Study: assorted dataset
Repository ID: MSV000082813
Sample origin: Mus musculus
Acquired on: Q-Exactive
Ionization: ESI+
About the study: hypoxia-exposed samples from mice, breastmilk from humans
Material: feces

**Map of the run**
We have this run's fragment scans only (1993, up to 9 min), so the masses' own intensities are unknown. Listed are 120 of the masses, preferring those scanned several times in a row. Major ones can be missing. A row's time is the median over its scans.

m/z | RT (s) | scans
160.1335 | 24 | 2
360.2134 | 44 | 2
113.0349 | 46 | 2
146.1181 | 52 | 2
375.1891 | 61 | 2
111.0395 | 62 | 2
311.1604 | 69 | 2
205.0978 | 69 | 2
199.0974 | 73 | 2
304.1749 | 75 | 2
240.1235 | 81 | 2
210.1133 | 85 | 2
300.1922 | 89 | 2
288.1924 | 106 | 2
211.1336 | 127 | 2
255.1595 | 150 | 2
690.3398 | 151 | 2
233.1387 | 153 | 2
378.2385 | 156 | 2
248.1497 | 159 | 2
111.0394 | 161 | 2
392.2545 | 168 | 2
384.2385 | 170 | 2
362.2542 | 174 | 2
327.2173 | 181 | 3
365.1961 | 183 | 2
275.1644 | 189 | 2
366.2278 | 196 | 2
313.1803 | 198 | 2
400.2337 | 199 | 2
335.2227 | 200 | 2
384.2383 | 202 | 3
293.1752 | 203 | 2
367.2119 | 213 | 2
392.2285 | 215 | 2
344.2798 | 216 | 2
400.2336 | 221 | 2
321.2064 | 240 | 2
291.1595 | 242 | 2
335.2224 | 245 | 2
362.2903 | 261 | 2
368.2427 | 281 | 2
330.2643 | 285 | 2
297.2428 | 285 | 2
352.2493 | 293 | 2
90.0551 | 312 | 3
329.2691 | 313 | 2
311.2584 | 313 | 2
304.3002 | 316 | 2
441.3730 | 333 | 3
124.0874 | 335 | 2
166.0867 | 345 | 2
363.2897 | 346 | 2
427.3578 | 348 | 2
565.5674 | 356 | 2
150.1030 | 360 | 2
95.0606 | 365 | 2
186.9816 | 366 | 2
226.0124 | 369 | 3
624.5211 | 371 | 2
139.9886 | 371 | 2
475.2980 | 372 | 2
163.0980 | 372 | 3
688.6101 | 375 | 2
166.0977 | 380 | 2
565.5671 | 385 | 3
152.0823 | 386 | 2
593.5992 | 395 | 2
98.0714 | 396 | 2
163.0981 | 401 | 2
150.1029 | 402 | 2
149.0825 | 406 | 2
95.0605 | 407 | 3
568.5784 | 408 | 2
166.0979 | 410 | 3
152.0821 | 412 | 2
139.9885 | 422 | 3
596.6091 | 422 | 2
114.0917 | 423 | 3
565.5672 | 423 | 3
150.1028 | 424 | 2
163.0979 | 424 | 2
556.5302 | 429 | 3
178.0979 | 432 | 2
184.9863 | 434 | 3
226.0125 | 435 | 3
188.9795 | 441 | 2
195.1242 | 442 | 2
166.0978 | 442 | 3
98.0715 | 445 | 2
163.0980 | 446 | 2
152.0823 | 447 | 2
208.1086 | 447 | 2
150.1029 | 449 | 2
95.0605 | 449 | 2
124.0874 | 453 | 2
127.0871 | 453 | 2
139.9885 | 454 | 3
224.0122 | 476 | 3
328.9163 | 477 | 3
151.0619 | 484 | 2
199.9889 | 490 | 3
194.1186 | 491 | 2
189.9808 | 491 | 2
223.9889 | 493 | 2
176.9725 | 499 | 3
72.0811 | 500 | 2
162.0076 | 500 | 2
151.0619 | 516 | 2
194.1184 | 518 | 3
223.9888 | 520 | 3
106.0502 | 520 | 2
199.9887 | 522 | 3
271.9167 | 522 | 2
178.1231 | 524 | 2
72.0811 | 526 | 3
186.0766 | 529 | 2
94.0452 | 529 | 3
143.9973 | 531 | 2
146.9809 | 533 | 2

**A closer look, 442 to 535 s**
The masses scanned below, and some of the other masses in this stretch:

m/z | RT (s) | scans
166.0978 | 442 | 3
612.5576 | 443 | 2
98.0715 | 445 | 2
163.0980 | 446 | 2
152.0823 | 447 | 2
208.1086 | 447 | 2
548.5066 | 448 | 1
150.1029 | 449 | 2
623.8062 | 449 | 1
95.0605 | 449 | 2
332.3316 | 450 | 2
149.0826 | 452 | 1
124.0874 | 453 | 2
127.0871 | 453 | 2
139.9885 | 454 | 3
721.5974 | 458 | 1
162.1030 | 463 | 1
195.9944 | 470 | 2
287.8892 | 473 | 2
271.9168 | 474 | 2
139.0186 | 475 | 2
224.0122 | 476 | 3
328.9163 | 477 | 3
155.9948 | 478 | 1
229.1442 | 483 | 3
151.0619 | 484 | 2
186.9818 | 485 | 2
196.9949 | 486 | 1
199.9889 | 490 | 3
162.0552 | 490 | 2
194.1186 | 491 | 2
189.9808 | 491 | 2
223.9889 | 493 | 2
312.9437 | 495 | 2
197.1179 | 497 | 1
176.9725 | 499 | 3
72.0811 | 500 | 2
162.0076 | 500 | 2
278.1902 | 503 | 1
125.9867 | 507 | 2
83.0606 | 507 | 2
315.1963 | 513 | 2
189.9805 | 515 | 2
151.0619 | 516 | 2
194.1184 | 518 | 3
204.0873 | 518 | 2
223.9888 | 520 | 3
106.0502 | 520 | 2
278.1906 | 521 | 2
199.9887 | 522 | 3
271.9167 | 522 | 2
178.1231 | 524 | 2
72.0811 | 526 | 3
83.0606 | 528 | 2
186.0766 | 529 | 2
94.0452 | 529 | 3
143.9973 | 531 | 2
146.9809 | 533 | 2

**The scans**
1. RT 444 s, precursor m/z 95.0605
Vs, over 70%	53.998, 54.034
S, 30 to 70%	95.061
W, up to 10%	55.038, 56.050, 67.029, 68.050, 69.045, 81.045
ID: Composition C5H7N2+; not identified further. Confidence 1.00.
Peak formulas, by exact mass:
95.061: C5H7N2+ (precursor)
67.029: C3H3N2+ (C2H4 lost)
56.050: C3H6N+ (C2HN lost)
54.034: C3H4N+ (C2H3N lost)

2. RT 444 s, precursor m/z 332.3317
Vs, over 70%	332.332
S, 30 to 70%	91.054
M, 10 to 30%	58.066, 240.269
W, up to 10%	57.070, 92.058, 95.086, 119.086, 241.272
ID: Benzyl-dimethyl-tetradecylammonium, CCCCCCCCCCCCCC[N+](C)(C)Cc1ccccc1 or a close isomer (C23H42N, [M]+). Confidence 0.96. Class: Benzene and substituted derivatives.
Peak formulas, by exact mass:
332.332: C23H42N+ (precursor)
240.269: C16H34N+ (C7H8 lost)
119.086: C9H11+
95.086: C7H11+
91.054: C7H7+
58.066: C3H8N+

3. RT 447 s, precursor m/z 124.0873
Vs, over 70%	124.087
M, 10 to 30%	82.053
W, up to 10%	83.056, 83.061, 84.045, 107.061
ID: C6H10N3+; most likely C6H9N3 as [M+H]+. No structure assigned. Confidence 0.93.
Peak formulas, by exact mass:
124.087: C6H10N3+ (precursor)
107.061: C6H7N2+ (NH3 lost)
83.061: C4H7N2+ (C2H3N lost)
Chance of each structure for C6H9N3 [M+H]+:
11% Ampyzine, CN(C)c1cnccn1
4% 6-methyl-7,7a-dihydro-1H-imidazo[1,2-b]pyrazole, CC1=NN2C=CNC2C1
4% N-(2H-pyrimidin-1-yl)ethanimine, CC=NN1C=CC=NC1
81% not listed

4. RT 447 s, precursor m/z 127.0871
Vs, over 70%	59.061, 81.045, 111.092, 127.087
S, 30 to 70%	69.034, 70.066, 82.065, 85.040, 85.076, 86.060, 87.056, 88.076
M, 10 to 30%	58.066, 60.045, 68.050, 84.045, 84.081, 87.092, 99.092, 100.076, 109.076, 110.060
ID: Composition C6H11N2O+; not identified further. Confidence 0.97.
Peak formulas, by exact mass:
127.087: C6H11N2O+ (precursor)
110.060: C6H8NO+ (NH3 lost)
109.076: C6H9N2+ (H2O lost)
100.076: C5H10NO+ (HCN lost)
99.092: C5H11N2+ (CO lost)
88.076: C4H10NO+ (C2HN lost)
87.056: C3H7N2O+ (C3H4 lost)
86.060: C4H8NO+ (C2H3N lost)
85.076: C4H9N2+ (C2H2O lost)
85.040: C3H5N2O+ (C3H6 lost)
84.081: C5H10N+ (HNCO lost)
84.045: C4H6NO+ (C2H5N lost)
82.065: C5H8N+ (CH3NO lost)
81.045: C4H5N2+ (C2H6O lost)
70.066: C4H8N+ (C2H3NO lost)
69.034: C4H5O+ (C2H6N2 lost)
68.050: C4H6N+ (C2H5NO lost)
60.045: C2H6NO+ (C4H5N lost)
59.061: C2H7N2+ (C4H4O lost)
58.066: C3H8N+ (C3H3NO lost)

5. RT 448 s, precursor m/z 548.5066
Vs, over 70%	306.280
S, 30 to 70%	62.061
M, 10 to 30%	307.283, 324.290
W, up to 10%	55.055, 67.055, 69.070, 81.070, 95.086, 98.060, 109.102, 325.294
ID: Tentative composition C35H66NO3+. Confidence 0.84.
Peak formulas, by exact mass:
324.290: C20H38NO2+
306.280: C20H36NO+
95.086: C7H11+
81.070: C6H9+
62.061: C2H8NO+

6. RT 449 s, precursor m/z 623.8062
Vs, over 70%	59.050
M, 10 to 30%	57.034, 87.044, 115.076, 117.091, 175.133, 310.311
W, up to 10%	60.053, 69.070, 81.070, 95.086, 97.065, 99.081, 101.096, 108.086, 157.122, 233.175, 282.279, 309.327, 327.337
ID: Low-mass fragments fit 117.091 C6H13O2+, 115.076 C6H11O2+, 101.096 C6H13O+, 99.081 C6H11O+, 87.044 C4H7O2+, 81.070 C6H9+, 59.050 C3H7O+, 57.034 C3H5O+. No formula scored well. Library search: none.

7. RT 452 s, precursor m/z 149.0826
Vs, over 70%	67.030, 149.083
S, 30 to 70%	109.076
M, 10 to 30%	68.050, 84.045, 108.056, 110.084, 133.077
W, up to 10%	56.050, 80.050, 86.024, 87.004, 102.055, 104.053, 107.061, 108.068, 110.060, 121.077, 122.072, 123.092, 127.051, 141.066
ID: Composition C7H9N4+; not identified further. Confidence 0.99.
Peak formulas, by exact mass:
149.083: C7H9N4+ (precursor)
109.076: C6H9N2+ (CN2 lost)
108.056: C5H6N3+ (C2H3N lost)
107.061: C6H7N2+ (CH2N2 lost)
80.050: C5H6N+ (C2H3N3 lost)
68.050: C4H6N+ (C3H3N3 lost)
67.030: C3H3N2+ (C4H6N2 lost)
56.050: C3H6N+ (C4H3N3 lost)
Chance of each structure for C7H8N4 [M+H]+:
8% (2,6-dimethylpyrimidin-4-yl)cyanamide, Cc1cc(NC#N)nc(C)n1
3% Cc1nc(C)nc(CC#N)n1 (in silico)
89% not listed

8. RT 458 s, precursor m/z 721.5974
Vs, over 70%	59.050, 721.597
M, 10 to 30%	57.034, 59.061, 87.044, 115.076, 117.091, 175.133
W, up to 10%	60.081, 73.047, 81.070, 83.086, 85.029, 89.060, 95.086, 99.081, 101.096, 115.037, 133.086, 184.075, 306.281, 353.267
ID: Low-mass fragments fit 117.091 C6H13O2+, 115.076 C6H11O2+, 99.081 C6H11O+, 95.086 C7H11+, 89.060 C4H9O2+, 87.044 C4H7O2+, 85.029 C4H5O2+, 81.070 C6H9+, 60.081 C3H10N+, 59.061 C2H7N2+, 59.050 C3H7O+, 57.034 C3H5O+. No formula scored well. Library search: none.

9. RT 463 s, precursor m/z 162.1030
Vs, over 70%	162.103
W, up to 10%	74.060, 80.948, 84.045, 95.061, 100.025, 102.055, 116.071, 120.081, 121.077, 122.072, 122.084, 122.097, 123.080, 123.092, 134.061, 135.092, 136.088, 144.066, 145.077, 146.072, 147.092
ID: Tentative composition C9H12N3+. Confidence 0.85.
Peak formulas, by exact mass:
162.103: C9H12N3+ (precursor)
146.072: C8H8N3+ (CH4 lost)
145.077: C9H9N2+ (NH3 lost)
136.088: C7H10N3+ (C2H2 lost)
135.092: C8H11N2+ (HCN lost)
123.092: C7H11N2+ (C2HN lost)
123.080: C6H9N3+•
122.097: C8H12N+ (CN2 lost)
122.084: C7H10N2+•
122.072: C6H8N3+ (C3H4 lost)
121.077: C7H9N2+ (C2H3N lost)
120.081: C8H10N+ (CH2N2 lost)
95.061: C5H7N2+ (C4H5N lost)

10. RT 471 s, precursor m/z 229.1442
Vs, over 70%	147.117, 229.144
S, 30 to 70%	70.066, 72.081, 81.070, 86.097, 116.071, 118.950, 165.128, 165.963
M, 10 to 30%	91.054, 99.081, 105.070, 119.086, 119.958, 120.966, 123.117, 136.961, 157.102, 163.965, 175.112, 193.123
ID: Losses from the precursor: 2 H2O to 193.123, 3 H2O to 175.112, CH2O2 + H2O to 165.128. Low-mass fragments fit 165.128 C11H17O+, 123.117 C9H15+, 99.081 C6H11O+, 86.097 C5H12N+, 81.070 C6H9+, 72.081 C4H10N+, 70.066 C4H8N+. No formula scored well. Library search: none.

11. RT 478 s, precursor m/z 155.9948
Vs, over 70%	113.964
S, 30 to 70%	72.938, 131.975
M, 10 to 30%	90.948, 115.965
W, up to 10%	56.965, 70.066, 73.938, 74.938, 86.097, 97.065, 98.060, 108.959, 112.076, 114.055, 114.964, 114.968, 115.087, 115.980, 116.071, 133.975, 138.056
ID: Likely inorganic or metal-containing ion. Confidence 0.80.

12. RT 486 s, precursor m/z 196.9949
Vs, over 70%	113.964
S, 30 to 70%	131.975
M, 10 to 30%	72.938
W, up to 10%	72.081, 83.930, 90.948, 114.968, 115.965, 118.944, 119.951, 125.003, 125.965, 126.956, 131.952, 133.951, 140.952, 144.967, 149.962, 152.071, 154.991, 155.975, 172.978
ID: Likely inorganic or metal-containing ion. Confidence 0.80.

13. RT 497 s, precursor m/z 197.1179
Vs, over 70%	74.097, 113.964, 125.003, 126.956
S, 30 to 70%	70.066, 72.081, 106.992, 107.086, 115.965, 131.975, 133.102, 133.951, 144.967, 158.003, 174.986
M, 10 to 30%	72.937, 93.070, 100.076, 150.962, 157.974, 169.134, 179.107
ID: Losses from the precursor: H2O to 179.107. Low-mass fragments fit 107.086 C8H11+, 93.070 C7H9+, 74.097 C4H12N+, 72.081 C4H10N+. No formula scored well. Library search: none.

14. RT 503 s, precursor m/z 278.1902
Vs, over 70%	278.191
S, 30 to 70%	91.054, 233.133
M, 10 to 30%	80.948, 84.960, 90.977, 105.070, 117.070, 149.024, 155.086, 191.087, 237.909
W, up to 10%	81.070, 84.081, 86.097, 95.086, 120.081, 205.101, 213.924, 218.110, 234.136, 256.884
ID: Composition C20H24N+; not identified further. Confidence 1.00. Class: Dibenzocycloheptenes.
Peak formulas, by exact mass:
278.191: C20H24N+ (precursor)
233.133: C18H17+ (C2H7N lost)
205.101: C16H13+ (C4H11N lost)
191.087: C15H11+ (C5H13N lost)
155.086: C12H11+
120.081: C8H10N+
117.070: C9H9+
105.070: C8H9+
95.086: C7H11+
91.054: C7H7+
86.097: C5H12N+
84.081: C5H10N+
81.070: C6H9+

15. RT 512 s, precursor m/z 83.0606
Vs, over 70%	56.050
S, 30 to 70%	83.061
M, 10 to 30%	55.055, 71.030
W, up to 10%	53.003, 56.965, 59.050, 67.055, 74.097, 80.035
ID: C4H7N2+; most likely C4H6N2 as [M+H]+. No structure assigned. Confidence 0.97.
Peak formulas, by exact mass:
83.061: C4H7N2+ (precursor)
56.050: C3H6N+ (HCN lost)
Chance of each structure for C4H6N2 [M+H]+:
30% Fomepizole, Cc1cn[nH]c1
6% 4-methylimidazole, Cc1cnc[nH]1
64% not listed

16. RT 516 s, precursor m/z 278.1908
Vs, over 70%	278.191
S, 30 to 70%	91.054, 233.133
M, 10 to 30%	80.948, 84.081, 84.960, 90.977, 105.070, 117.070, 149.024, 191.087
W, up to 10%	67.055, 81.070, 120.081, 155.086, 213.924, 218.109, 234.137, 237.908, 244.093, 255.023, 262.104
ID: Composition C20H24N+; not identified further. Confidence 1.00. Class: Dibenzocycloheptenes.
Peak formulas, by exact mass:
278.191: C20H24N+ (precursor)
233.133: C18H17+ (C2H7N lost)
191.087: C15H11+ (C5H13N lost)
155.086: C12H11+
120.081: C8H10N+
117.070: C9H9+
105.070: C8H9+
91.054: C7H7+
84.081: C5H10N+
81.070: C6H9+
67.055: C5H7+

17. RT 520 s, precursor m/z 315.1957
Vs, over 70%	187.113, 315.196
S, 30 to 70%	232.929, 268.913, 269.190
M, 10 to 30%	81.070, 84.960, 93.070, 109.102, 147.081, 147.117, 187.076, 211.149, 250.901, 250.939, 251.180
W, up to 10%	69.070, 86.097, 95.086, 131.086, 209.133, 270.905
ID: Composition C20H27O3+; not identified further. Confidence 0.99.
Peak formulas, by exact mass:
315.196: C20H27O3+ (precursor)
269.190: C19H25O+ (CH2O2 lost)
251.180: C19H23+ (CH2O2 + H2O lost)
211.149: C16H19+
209.133: C16H17+
187.113: C13H15O+
187.076: C12H11O2+
147.117: C11H15+
147.081: C10H11O+
131.086: C10H11+
109.102: C8H13+
95.086: C7H11+
93.070: C7H9+
81.070: C6H9+
69.070: C5H9+
Chance of each structure for C20H26O3 [M+H]+:
21% CC(C)c1ccc2c(c1)C(=O)CC1C(C)(C(=O)O)CCCC21C
79% not listed

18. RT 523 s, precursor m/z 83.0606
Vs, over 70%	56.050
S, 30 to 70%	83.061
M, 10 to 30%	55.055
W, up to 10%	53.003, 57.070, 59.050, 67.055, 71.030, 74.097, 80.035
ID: C4H7N2+; most likely C4H6N2 as [M+H]+. No structure assigned. Confidence 0.97.
Peak formulas, by exact mass:
83.061: C4H7N2+ (precursor)
56.050: C3H6N+ (HCN lost)
Chance of each structure for C4H6N2 [M+H]+:
30% Fomepizole, Cc1cn[nH]c1
6% 4-methylimidazole, Cc1cnc[nH]1
64% not listed

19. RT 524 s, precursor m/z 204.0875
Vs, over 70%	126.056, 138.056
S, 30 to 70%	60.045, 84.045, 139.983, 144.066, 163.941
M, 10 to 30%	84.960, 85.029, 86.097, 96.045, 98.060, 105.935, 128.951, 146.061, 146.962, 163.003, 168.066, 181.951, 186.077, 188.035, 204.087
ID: Composition C8H14NO5+; not identified further. Confidence 0.96.
Peak formulas, by exact mass:
204.087: C8H14NO5+ (precursor)
186.077: C8H12NO4+ (H2O lost)
168.066: C8H10NO3+ (2 H2O lost)
144.066: C6H10NO3+ (C2H4O2 lost)
138.056: C7H8NO2+
126.056: C6H8NO2+ (C2H6O3 lost)
98.060: C5H8NO+
96.045: C5H6NO+
86.097: C5H12N+
85.029: C4H5O2+
84.045: C4H6NO+
60.045: C2H6NO+

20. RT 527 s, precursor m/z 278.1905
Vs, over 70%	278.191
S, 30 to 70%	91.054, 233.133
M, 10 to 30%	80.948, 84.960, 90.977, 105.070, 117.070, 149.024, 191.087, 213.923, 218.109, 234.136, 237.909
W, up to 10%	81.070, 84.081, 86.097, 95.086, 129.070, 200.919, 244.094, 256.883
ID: Composition C20H24N+; not identified further. Confidence 1.00. Class: Dibenzocycloheptenes.
Peak formulas, by exact mass:
278.191: C20H24N+ (precursor)
233.133: C18H17+ (C2H7N lost)
218.109: C17H14+•
191.087: C15H11+ (C5H13N lost)
129.070: C10H9+
117.070: C9H9+
105.070: C8H9+
95.086: C7H11+
91.054: C7H7+
86.097: C5H12N+
84.081: C5H10N+
81.070: C6H9+

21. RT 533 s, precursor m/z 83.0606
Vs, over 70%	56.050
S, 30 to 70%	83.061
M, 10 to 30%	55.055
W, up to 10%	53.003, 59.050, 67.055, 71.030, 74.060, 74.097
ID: C4H7N2+; most likely C4H6N2 as [M+H]+. No structure assigned. Confidence 0.97.
Peak formulas, by exact mass:
83.061: C4H7N2+ (precursor)
56.050: C3H6N+ (HCN lost)
Chance of each structure for C4H6N2 [M+H]+:
30% Fomepizole, Cc1cn[nH]c1
6% 4-methylimidazole, Cc1cnc[nH]1
64% not listed

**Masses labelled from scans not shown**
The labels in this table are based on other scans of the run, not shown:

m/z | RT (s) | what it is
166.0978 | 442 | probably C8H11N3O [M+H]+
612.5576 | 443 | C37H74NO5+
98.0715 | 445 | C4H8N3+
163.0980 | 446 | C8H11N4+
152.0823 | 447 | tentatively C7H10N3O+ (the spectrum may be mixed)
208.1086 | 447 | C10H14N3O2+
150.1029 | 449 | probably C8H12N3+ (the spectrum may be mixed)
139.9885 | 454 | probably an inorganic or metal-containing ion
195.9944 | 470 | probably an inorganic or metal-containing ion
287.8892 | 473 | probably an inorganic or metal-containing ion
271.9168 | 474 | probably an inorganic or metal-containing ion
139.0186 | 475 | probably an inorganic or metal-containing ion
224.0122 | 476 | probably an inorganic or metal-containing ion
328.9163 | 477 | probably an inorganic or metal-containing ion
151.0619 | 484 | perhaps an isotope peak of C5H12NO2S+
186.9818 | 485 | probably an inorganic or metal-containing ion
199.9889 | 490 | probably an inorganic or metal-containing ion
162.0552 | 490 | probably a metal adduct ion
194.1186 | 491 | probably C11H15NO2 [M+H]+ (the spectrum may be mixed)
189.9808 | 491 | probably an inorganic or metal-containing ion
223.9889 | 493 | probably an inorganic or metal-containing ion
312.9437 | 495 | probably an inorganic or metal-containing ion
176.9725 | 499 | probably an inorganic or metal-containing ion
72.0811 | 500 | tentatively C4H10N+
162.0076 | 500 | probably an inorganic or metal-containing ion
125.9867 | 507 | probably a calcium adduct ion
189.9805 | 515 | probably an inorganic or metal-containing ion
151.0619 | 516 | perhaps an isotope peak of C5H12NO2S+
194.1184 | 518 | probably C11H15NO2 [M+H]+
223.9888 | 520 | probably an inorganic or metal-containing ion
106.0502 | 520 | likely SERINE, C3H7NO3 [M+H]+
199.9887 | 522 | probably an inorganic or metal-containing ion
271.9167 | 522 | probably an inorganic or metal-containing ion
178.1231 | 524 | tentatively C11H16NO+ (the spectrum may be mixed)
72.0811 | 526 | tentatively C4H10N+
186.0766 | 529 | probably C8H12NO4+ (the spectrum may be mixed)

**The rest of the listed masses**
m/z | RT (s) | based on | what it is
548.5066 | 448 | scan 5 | tentatively C35H66NO3+
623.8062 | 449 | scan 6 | unassigned
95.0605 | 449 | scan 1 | C5H7N2+
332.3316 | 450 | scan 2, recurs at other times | Benzyl-dimethyl-tetradecylammonium or an isomer, C23H42N [M]+, usually a lab contaminant (perhaps background, or a peak's tail)
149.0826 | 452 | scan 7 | C7H9N4+
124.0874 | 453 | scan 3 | probably C6H9N3 [M+H]+
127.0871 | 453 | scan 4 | C6H11N2O+
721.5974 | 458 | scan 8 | unassigned
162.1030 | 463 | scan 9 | tentatively C9H12N3+
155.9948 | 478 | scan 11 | probably an inorganic or metal-containing ion
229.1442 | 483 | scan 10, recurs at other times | unassigned (perhaps background, or a peak's tail)
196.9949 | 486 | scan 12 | probably an inorganic or metal-containing ion
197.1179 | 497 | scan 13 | unassigned
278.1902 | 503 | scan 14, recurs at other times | C20H24N+ (perhaps background, or a peak's tail)
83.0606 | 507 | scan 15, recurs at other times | probably C4H6N2 [M+H]+ (perhaps background, or a peak's tail)
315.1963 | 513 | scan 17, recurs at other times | C20H27O3+ (perhaps background, or a peak's tail)
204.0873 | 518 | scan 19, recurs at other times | C8H14NO5+ (perhaps background, or a peak's tail)
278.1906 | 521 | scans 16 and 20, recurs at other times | C20H24N+ (perhaps background, or a peak's tail)
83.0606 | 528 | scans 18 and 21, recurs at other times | probably C4H6N2 [M+H]+ (perhaps background, or a peak's tail)
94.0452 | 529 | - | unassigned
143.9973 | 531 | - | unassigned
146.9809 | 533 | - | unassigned